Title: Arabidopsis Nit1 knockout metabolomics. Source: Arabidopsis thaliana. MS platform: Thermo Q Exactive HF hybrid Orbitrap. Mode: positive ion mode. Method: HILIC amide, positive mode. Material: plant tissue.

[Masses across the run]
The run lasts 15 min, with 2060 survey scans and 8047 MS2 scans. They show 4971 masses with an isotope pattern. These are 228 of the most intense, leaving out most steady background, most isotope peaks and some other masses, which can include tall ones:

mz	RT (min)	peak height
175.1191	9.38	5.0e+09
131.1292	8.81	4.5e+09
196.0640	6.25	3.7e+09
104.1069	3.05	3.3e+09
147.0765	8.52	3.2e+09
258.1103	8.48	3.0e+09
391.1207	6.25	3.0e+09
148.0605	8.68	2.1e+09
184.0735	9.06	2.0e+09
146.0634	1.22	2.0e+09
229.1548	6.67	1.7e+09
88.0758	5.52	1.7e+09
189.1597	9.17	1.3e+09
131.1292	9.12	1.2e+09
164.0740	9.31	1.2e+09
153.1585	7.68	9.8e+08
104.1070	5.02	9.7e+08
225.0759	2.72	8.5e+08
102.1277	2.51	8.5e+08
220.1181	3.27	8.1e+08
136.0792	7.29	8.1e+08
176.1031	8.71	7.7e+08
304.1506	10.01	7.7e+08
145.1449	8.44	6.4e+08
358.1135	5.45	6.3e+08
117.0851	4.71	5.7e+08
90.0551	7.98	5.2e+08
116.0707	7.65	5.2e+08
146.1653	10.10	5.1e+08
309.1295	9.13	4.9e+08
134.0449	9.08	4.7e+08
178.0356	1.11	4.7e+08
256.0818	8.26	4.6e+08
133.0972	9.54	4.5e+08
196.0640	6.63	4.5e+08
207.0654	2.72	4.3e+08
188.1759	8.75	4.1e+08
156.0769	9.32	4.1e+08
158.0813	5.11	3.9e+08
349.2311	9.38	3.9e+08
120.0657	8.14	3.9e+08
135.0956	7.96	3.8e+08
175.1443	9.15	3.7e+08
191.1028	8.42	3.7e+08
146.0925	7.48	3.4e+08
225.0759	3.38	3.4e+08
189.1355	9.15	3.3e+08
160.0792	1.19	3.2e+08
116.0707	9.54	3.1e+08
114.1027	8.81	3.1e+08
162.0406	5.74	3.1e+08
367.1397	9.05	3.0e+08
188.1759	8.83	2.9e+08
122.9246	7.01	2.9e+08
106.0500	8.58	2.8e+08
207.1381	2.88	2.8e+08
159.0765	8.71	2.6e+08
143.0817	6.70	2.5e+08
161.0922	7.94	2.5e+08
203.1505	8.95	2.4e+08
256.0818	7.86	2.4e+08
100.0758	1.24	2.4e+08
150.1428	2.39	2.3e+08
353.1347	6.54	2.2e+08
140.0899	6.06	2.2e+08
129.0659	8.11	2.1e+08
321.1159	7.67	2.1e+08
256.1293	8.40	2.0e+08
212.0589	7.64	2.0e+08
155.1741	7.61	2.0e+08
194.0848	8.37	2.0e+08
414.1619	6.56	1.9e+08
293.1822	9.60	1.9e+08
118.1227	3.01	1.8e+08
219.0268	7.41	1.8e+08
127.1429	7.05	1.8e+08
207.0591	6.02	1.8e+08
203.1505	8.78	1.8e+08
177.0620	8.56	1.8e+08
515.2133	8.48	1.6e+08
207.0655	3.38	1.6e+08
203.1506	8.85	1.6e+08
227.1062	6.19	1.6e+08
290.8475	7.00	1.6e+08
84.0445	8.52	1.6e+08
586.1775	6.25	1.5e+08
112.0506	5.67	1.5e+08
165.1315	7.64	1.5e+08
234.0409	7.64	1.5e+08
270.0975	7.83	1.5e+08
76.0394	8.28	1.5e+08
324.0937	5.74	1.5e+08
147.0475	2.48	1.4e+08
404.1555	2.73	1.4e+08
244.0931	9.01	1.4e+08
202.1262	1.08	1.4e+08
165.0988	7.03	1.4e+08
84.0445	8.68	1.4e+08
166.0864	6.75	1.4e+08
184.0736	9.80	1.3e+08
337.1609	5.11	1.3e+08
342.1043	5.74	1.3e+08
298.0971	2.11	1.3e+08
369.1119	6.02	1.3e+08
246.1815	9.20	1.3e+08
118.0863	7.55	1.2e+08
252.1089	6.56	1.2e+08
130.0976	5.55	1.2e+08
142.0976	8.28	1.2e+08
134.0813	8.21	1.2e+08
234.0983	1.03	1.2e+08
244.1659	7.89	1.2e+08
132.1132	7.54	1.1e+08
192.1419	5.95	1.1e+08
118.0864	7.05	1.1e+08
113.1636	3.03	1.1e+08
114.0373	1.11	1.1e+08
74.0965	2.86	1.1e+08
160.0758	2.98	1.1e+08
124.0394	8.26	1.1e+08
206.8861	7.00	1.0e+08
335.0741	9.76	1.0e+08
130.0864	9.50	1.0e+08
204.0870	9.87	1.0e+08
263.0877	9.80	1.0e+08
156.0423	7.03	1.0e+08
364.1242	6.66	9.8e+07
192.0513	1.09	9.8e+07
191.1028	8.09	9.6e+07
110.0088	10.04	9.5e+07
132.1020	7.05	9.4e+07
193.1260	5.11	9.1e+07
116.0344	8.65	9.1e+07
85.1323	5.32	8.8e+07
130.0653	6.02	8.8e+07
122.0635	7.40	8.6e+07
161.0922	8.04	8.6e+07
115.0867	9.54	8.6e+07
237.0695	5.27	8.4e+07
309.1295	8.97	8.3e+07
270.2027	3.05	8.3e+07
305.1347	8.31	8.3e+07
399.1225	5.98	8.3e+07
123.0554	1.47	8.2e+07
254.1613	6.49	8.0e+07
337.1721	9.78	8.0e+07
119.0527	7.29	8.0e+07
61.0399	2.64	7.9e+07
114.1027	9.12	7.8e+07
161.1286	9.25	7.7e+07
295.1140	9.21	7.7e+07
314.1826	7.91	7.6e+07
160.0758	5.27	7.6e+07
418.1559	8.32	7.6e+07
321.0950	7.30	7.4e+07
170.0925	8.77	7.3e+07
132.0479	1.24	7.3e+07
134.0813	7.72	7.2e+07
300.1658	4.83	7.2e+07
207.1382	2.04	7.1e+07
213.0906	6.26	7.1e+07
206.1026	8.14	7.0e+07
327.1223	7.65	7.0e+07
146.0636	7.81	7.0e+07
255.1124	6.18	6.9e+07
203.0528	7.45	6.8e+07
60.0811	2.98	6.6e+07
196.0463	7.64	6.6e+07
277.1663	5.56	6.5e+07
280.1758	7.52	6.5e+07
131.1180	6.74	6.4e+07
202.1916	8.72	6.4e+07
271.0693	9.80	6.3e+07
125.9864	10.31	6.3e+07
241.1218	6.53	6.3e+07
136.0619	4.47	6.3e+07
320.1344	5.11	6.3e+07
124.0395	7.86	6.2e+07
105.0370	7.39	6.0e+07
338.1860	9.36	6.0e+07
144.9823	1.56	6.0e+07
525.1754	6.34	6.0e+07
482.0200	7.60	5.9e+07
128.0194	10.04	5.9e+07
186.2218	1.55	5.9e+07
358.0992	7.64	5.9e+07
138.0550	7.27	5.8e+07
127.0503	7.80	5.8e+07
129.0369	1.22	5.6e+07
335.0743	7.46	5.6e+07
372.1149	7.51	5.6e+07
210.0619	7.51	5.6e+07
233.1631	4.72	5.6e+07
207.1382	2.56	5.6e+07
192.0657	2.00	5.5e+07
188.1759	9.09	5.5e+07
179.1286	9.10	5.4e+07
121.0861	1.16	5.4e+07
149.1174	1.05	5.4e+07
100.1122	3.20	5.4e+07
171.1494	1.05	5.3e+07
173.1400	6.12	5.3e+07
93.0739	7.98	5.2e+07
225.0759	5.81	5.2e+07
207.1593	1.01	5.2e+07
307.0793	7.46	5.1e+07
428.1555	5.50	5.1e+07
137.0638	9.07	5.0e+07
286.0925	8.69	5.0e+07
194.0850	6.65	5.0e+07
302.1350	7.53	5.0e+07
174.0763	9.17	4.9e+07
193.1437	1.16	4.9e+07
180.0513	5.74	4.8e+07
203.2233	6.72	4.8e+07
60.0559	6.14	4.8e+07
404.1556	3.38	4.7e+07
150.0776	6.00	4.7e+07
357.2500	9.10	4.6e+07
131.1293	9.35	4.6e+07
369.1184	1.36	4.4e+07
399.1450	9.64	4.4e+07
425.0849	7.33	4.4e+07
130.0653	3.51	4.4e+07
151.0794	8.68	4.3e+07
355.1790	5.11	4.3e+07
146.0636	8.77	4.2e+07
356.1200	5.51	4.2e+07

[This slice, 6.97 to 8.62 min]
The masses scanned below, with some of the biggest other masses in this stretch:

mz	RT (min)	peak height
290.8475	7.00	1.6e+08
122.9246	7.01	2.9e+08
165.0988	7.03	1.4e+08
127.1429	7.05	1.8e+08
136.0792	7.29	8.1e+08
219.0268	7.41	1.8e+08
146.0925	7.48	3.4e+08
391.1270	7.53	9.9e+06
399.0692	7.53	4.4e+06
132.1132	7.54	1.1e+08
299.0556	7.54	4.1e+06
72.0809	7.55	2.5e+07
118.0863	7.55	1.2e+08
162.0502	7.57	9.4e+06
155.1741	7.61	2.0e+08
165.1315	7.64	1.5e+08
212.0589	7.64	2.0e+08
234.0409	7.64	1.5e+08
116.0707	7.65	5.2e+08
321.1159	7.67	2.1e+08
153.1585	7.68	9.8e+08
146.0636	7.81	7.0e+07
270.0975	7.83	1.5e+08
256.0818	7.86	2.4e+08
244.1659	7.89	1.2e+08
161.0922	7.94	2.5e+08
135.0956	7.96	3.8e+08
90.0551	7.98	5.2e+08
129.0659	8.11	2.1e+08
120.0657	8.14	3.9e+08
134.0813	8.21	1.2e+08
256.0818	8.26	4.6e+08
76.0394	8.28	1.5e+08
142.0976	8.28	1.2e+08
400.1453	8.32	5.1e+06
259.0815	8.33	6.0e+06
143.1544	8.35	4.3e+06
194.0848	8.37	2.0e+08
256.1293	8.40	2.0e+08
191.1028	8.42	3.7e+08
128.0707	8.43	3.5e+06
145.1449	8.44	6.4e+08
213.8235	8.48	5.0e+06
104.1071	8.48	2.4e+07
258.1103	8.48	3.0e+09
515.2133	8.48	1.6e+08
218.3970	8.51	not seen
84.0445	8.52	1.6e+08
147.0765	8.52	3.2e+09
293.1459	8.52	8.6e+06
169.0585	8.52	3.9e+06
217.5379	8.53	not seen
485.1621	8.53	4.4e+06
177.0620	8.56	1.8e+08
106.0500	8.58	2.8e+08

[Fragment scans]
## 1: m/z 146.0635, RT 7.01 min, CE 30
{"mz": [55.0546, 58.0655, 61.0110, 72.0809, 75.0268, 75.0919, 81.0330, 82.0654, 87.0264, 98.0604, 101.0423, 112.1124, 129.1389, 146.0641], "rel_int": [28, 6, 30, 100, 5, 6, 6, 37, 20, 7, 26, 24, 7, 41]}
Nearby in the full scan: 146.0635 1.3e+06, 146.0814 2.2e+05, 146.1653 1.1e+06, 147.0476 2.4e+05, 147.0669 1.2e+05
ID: Ion formula C6H12NOS+; adduct and structure open. Class: Sulfoxides.
Peak formulas, by exact mass: 146.0641 = precursor | 101.0423 = C5H9S+ loss of CH3NO | 98.0604 = C5H8NO+ loss of CH4S | 87.0264 = C4H7S+ loss of C2H5NO | 82.0654 = C5H8N+ loss of CH4OS | 81.0330 = C5H5O+ | 75.0268 = C3H7S+ loss of C3H5NO | 72.0809 = C4H10N+ loss of C2H2OS | 61.0110 = C2H5S+ loss of C4H7NO | 58.0655 = C3H8N+ loss of C3H4OS | 55.0546 = C4H7+ loss of C2H5NOS

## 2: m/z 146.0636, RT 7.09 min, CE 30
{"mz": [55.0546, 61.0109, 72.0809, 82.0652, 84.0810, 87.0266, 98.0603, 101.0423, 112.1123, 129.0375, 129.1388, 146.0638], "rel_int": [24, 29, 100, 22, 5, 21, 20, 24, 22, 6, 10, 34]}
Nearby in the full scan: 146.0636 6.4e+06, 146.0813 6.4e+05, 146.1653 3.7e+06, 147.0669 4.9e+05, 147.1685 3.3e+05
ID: Ion formula C6H12NOS+; adduct and structure open. Class: Sulfoxides.
Peak formulas, by exact mass: 146.0638 = precursor | 129.0375 = C6H9OS+ loss of NH3 | 101.0423 = C5H9S+ loss of CH3NO | 98.0603 = C5H8NO+ loss of CH4S | 87.0266 = C4H7S+ loss of C2H5NO | 84.0810 = C5H10N+ loss of CH2OS | 82.0652 = C5H8N+ loss of CH4OS | 72.0809 = C4H10N+ loss of C2H2OS | 61.0109 = C2H5S+ loss of C4H7NO | 55.0546 = C4H7+ loss of C2H5NOS

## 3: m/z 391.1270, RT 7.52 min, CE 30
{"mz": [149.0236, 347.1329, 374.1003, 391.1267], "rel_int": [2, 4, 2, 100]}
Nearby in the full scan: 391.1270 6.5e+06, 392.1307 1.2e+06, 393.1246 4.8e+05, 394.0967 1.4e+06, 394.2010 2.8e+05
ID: Best ion formula, uncertain: C20H20N2NaO5+. A better scan would help confirm this.
Peak formulas, by exact mass: 391.1267 = precursor | 374.1003 = C20H17NNaO5+ loss of NH3 | 149.0236 = C8H5O3+

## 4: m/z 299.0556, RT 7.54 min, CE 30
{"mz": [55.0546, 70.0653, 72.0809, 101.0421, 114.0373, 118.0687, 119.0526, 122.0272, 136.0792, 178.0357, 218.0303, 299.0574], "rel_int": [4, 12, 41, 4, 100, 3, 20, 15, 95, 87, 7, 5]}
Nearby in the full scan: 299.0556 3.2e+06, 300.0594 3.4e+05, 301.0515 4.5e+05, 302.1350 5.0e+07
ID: Tentatively Sulforaphane-cysteine, C[S+]([O-])CCCCNC(=S)SCC(N)C(=O)O (C9H18N2O3S3, [M+H]+). Class: Carboxylic acids and derivatives.
Peak formulas, by exact mass: 299.0574 = precursor | 218.0303 = C8H12NO2S2+ | 178.0357 = C6H12NOS2+ | 136.0792 = C5H14NOS+ | 122.0272 = C3H8NO2S+ | 119.0526 = C5H11OS+ | 114.0373 = C5H8NS+ | 101.0421 = C5H9S+ | 72.0809 = C4H10N+ | 70.0653 = C4H8N+
Possible structures for C9H18N2O3S3 [M+H]+ (probability): Sulforaphane-cysteine, C[S+]([O-])CCCCNC(=S)SCC(N)C(=O)O: 0.53 | something else: 0.47

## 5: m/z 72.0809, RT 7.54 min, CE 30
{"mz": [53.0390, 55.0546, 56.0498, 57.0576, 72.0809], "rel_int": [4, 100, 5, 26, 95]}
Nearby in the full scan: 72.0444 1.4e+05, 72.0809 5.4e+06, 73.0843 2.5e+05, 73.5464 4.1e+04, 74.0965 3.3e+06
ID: Ion formula C4H10N+; adduct and structure open. May be an in-source fragment.
Peak formulas, by exact mass: 72.0809 = precursor | 56.0498 = C3H6N+ loss of CH4 | 55.0546 = C4H7+ loss of NH3

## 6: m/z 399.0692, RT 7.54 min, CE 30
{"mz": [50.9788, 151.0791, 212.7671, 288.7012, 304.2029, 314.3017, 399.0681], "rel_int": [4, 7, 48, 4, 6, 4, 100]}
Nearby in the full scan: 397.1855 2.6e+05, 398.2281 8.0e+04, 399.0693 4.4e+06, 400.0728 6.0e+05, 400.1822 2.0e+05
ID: Likely inorganic or metal-containing ion.

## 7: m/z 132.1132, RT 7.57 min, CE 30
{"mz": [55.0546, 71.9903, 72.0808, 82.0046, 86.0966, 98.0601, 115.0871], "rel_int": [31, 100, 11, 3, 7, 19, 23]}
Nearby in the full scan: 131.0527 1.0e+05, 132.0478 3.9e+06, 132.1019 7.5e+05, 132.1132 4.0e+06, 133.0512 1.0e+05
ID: Likely formula C5H13N3O ([M+H]+, ion C5H14N3O+). The spectrum may be mixed.

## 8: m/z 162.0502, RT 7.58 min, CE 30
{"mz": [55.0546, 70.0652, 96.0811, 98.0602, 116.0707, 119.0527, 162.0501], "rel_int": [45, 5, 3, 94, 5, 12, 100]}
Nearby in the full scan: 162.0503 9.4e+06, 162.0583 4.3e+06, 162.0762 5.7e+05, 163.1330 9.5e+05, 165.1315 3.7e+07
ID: No confident formula. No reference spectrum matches.

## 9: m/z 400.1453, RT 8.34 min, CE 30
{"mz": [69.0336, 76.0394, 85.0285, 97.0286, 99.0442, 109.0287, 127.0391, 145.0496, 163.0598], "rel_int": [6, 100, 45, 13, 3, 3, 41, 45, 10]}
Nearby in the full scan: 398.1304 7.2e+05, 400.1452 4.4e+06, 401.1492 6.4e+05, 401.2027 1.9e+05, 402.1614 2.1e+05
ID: Likely formula C14H25NO12 ([M+H]+, ion C14H26NO12+).
Peak formulas, by exact mass: 163.0598 = C6H11O5+ | 145.0496 = C6H9O4+ | 127.0391 = C6H7O3+ | 97.0286 = C5H5O2+ | 85.0285 = C4H5O2+ | 76.0394 = C2H6NO2+ | 69.0336 = C4H5O+

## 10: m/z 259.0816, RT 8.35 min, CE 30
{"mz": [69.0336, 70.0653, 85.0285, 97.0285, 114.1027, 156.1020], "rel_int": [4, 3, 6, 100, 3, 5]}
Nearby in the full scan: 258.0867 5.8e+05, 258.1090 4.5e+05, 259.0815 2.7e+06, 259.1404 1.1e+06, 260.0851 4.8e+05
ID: Losses from the precursor: C6H10O5 to 97.0285. Tentative formulas, best first: C11H15O7+, score 0.77. Top candidate: [M+H]+ of C11H14O7. If C11H15O7+: fragments: 97.0285 C5H5O2+, 85.0285 C4H5O2+, 69.0336 C4H5O+. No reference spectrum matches.

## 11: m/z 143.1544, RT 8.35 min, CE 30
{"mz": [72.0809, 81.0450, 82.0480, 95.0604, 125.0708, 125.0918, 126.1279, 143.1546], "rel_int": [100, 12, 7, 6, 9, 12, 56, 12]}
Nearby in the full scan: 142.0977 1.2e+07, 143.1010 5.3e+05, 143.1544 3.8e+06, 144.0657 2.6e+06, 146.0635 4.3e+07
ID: Ion formula C8H19N2+; adduct and structure open.
Peak formulas, by exact mass: 143.1546 = precursor | 126.1279 = C8H16N+ loss of NH3 | 72.0809 = C4H10N+ loss of C4H9N

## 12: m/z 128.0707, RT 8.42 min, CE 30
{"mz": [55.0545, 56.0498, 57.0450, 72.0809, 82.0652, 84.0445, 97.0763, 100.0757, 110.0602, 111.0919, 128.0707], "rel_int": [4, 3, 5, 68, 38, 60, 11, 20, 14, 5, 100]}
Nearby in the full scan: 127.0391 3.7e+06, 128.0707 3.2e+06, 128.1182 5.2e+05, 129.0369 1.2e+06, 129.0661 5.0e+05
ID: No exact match. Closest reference: 5-aminopentanoate, NCCCCC(=O)O ([M+H-H2O]+ 100.0757), shifted by +27.9949 (+CO). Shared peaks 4, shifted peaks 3. Ion formula C6H10NO2+. The link is tentative.
Peak formulas, by exact mass: 128.0707 = precursor | 110.0602 = C6H8NO+ loss of H2O | 100.0757 = C5H10NO+ loss of CO | 84.0445 = C4H6NO+ loss of C2H4O | 82.0652 = C5H8N+ loss of CH2O2 | 72.0809 = C4H10N+ loss of C2O2 | 56.0498 = C3H6N+ loss of C3H4O2 | 55.0545 = C4H7+ loss of C2H3NO2

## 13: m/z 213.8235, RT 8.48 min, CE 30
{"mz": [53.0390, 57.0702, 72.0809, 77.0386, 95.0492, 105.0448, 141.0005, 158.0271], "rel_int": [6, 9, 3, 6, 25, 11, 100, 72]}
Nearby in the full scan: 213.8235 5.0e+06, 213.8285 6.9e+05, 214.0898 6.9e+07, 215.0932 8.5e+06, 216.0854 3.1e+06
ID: No confident formula. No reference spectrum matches. The spectrum may be mixed.

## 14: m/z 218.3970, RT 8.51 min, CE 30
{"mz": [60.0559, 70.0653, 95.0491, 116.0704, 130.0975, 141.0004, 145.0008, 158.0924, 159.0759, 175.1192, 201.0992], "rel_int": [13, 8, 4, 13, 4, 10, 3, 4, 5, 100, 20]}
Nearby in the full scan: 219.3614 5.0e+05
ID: No confident formula. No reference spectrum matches.

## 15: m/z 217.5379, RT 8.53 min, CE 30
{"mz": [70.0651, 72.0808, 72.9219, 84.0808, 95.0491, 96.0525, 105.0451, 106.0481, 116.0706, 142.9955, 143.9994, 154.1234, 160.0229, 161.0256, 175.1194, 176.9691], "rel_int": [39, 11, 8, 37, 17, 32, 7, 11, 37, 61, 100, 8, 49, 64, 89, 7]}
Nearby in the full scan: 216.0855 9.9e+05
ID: No confident formula. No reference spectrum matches.

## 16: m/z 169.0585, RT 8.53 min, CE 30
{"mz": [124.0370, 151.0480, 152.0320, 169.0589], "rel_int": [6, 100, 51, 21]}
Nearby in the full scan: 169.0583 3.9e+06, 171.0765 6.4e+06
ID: Best structure, with high confidence: Glutamine, NC(=O)CCC(N)C(=O)O (C5H10N2O3, [M+Na]+). Class: Carboxylic acids and derivatives.
Peak formulas, by exact mass: 169.0589 = precursor | 152.0320 = C5H7NNaO3+ loss of NH3 | 151.0480 = C5H8N2NaO2+ loss of H2O | 124.0370 = C4H7NNaO2+ loss of CH3NO
Possible structures for C5H10N2O3 [M+Na]+ (probability): Glutamine, NC(=O)CCC(N)C(=O)O: 0.94 | something else: 0.06

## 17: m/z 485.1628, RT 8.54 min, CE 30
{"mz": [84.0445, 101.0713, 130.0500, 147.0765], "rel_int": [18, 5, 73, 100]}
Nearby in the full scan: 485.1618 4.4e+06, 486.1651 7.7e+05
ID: Best ion formula, uncertain: C17H29N2O14+. Class: Carboxylic acids and derivatives.
Peak formulas, by exact mass: 147.0765 = C5H11N2O3+ | 130.0500 = C5H8NO3+ | 101.0713 = C4H9N2O+ | 84.0445 = C4H6NO+

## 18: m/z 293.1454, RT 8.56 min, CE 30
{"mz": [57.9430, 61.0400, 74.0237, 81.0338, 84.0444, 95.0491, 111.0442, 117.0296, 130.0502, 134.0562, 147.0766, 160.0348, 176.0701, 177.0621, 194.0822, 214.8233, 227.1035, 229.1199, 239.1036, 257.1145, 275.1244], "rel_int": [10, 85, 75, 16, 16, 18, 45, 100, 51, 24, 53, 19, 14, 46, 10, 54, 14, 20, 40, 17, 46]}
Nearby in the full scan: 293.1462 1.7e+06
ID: Appears at about the same time as scan 16, and together they fit one molecule, C5H10N2O3, as [M+Na]+ there and [2M+H]+ here. So this ion is probably C10H21N4O6+.
Peak formulas, by exact mass: 177.0621 = C4H9N4O4+ | 176.0701 = C8H8N4O+• | 160.0348 = C4H6N3O4+ | 147.0766 = C5H11N2O3+ | 134.0562 = C3H8N3O3+ | 130.0502 = C5H8NO3+ | 117.0296 = C3H5N2O3+ | 111.0442 = C6H7O2+ | 95.0491 = C6H7O+ | 84.0444 = C4H6NO+ | 81.0338 = C5H5O+ | 74.0237 = C2H4NO2+

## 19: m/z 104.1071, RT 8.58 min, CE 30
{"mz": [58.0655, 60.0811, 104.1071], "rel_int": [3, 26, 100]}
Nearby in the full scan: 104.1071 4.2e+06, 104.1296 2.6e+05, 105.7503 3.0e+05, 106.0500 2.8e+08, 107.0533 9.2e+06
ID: Ion formula C5H14NO+; adduct and structure open. Class: Organonitrogen compounds. May be an in-source fragment.
Peak formulas, by exact mass: 104.1071 = precursor | 60.0811 = C3H10N+ loss of C2H4O | 58.0655 = C3H8N+ loss of C2H6O

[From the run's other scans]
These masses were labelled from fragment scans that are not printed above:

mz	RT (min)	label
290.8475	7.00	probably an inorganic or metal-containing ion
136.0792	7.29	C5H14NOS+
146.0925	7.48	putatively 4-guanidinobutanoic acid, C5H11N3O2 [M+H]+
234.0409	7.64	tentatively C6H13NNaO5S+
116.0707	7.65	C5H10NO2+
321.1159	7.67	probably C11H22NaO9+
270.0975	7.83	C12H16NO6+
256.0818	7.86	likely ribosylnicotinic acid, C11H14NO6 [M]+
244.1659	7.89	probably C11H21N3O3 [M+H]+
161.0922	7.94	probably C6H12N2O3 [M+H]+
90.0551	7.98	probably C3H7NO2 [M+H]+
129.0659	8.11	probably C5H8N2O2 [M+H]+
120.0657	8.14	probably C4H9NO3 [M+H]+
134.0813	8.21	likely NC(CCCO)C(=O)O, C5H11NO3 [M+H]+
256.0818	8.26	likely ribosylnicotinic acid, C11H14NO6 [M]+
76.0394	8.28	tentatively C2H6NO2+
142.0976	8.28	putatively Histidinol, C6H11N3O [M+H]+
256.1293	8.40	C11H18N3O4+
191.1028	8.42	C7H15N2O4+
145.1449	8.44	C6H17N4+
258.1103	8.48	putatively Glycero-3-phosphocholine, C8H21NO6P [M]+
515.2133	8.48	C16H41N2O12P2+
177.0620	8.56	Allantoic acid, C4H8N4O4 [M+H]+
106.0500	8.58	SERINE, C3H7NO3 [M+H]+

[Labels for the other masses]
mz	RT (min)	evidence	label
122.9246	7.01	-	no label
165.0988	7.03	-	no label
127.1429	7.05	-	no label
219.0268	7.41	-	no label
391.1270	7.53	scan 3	tentatively C20H20N2NaO5+
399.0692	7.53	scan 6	probably an inorganic or metal-containing ion
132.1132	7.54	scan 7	probably C5H13N3O [M+H]+ (the spectrum may be mixed)
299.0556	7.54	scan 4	tentatively Sulforaphane-cysteine, C9H18N2O3S3 [M+H]+
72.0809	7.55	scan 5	C4H10N+
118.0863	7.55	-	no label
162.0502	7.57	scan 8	no label
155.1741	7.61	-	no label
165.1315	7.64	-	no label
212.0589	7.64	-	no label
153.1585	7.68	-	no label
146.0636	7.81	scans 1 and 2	C6H12NOS+
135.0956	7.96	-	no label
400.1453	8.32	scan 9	probably C14H25NO12 [M+H]+
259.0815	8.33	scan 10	no label
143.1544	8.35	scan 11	C8H19N2+
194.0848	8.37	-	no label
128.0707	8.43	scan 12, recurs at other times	C6H10NO2+ (perhaps background, or a peak's tail)
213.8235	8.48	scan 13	no label
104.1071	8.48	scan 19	C5H14NO+
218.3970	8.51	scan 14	no label
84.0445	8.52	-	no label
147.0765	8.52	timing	probably [M+H]+ of the molecule that gives 169.0585 (Glutamine)
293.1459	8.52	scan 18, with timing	probably [2M+H]+ of the molecule that gives 169.0585 (Glutamine)
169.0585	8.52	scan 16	Glutamine, C5H10N2O3 [M+Na]+
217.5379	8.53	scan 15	no label
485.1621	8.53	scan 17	tentatively C17H29N2O14+

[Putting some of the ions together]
- At 8.52 min, 3 masses probably come from one molecule, Glutamine (C5H10N2O3): 169.0585 [M+Na]+, 147.0765 [M+H]+ and 293.1459 [2M+H]+.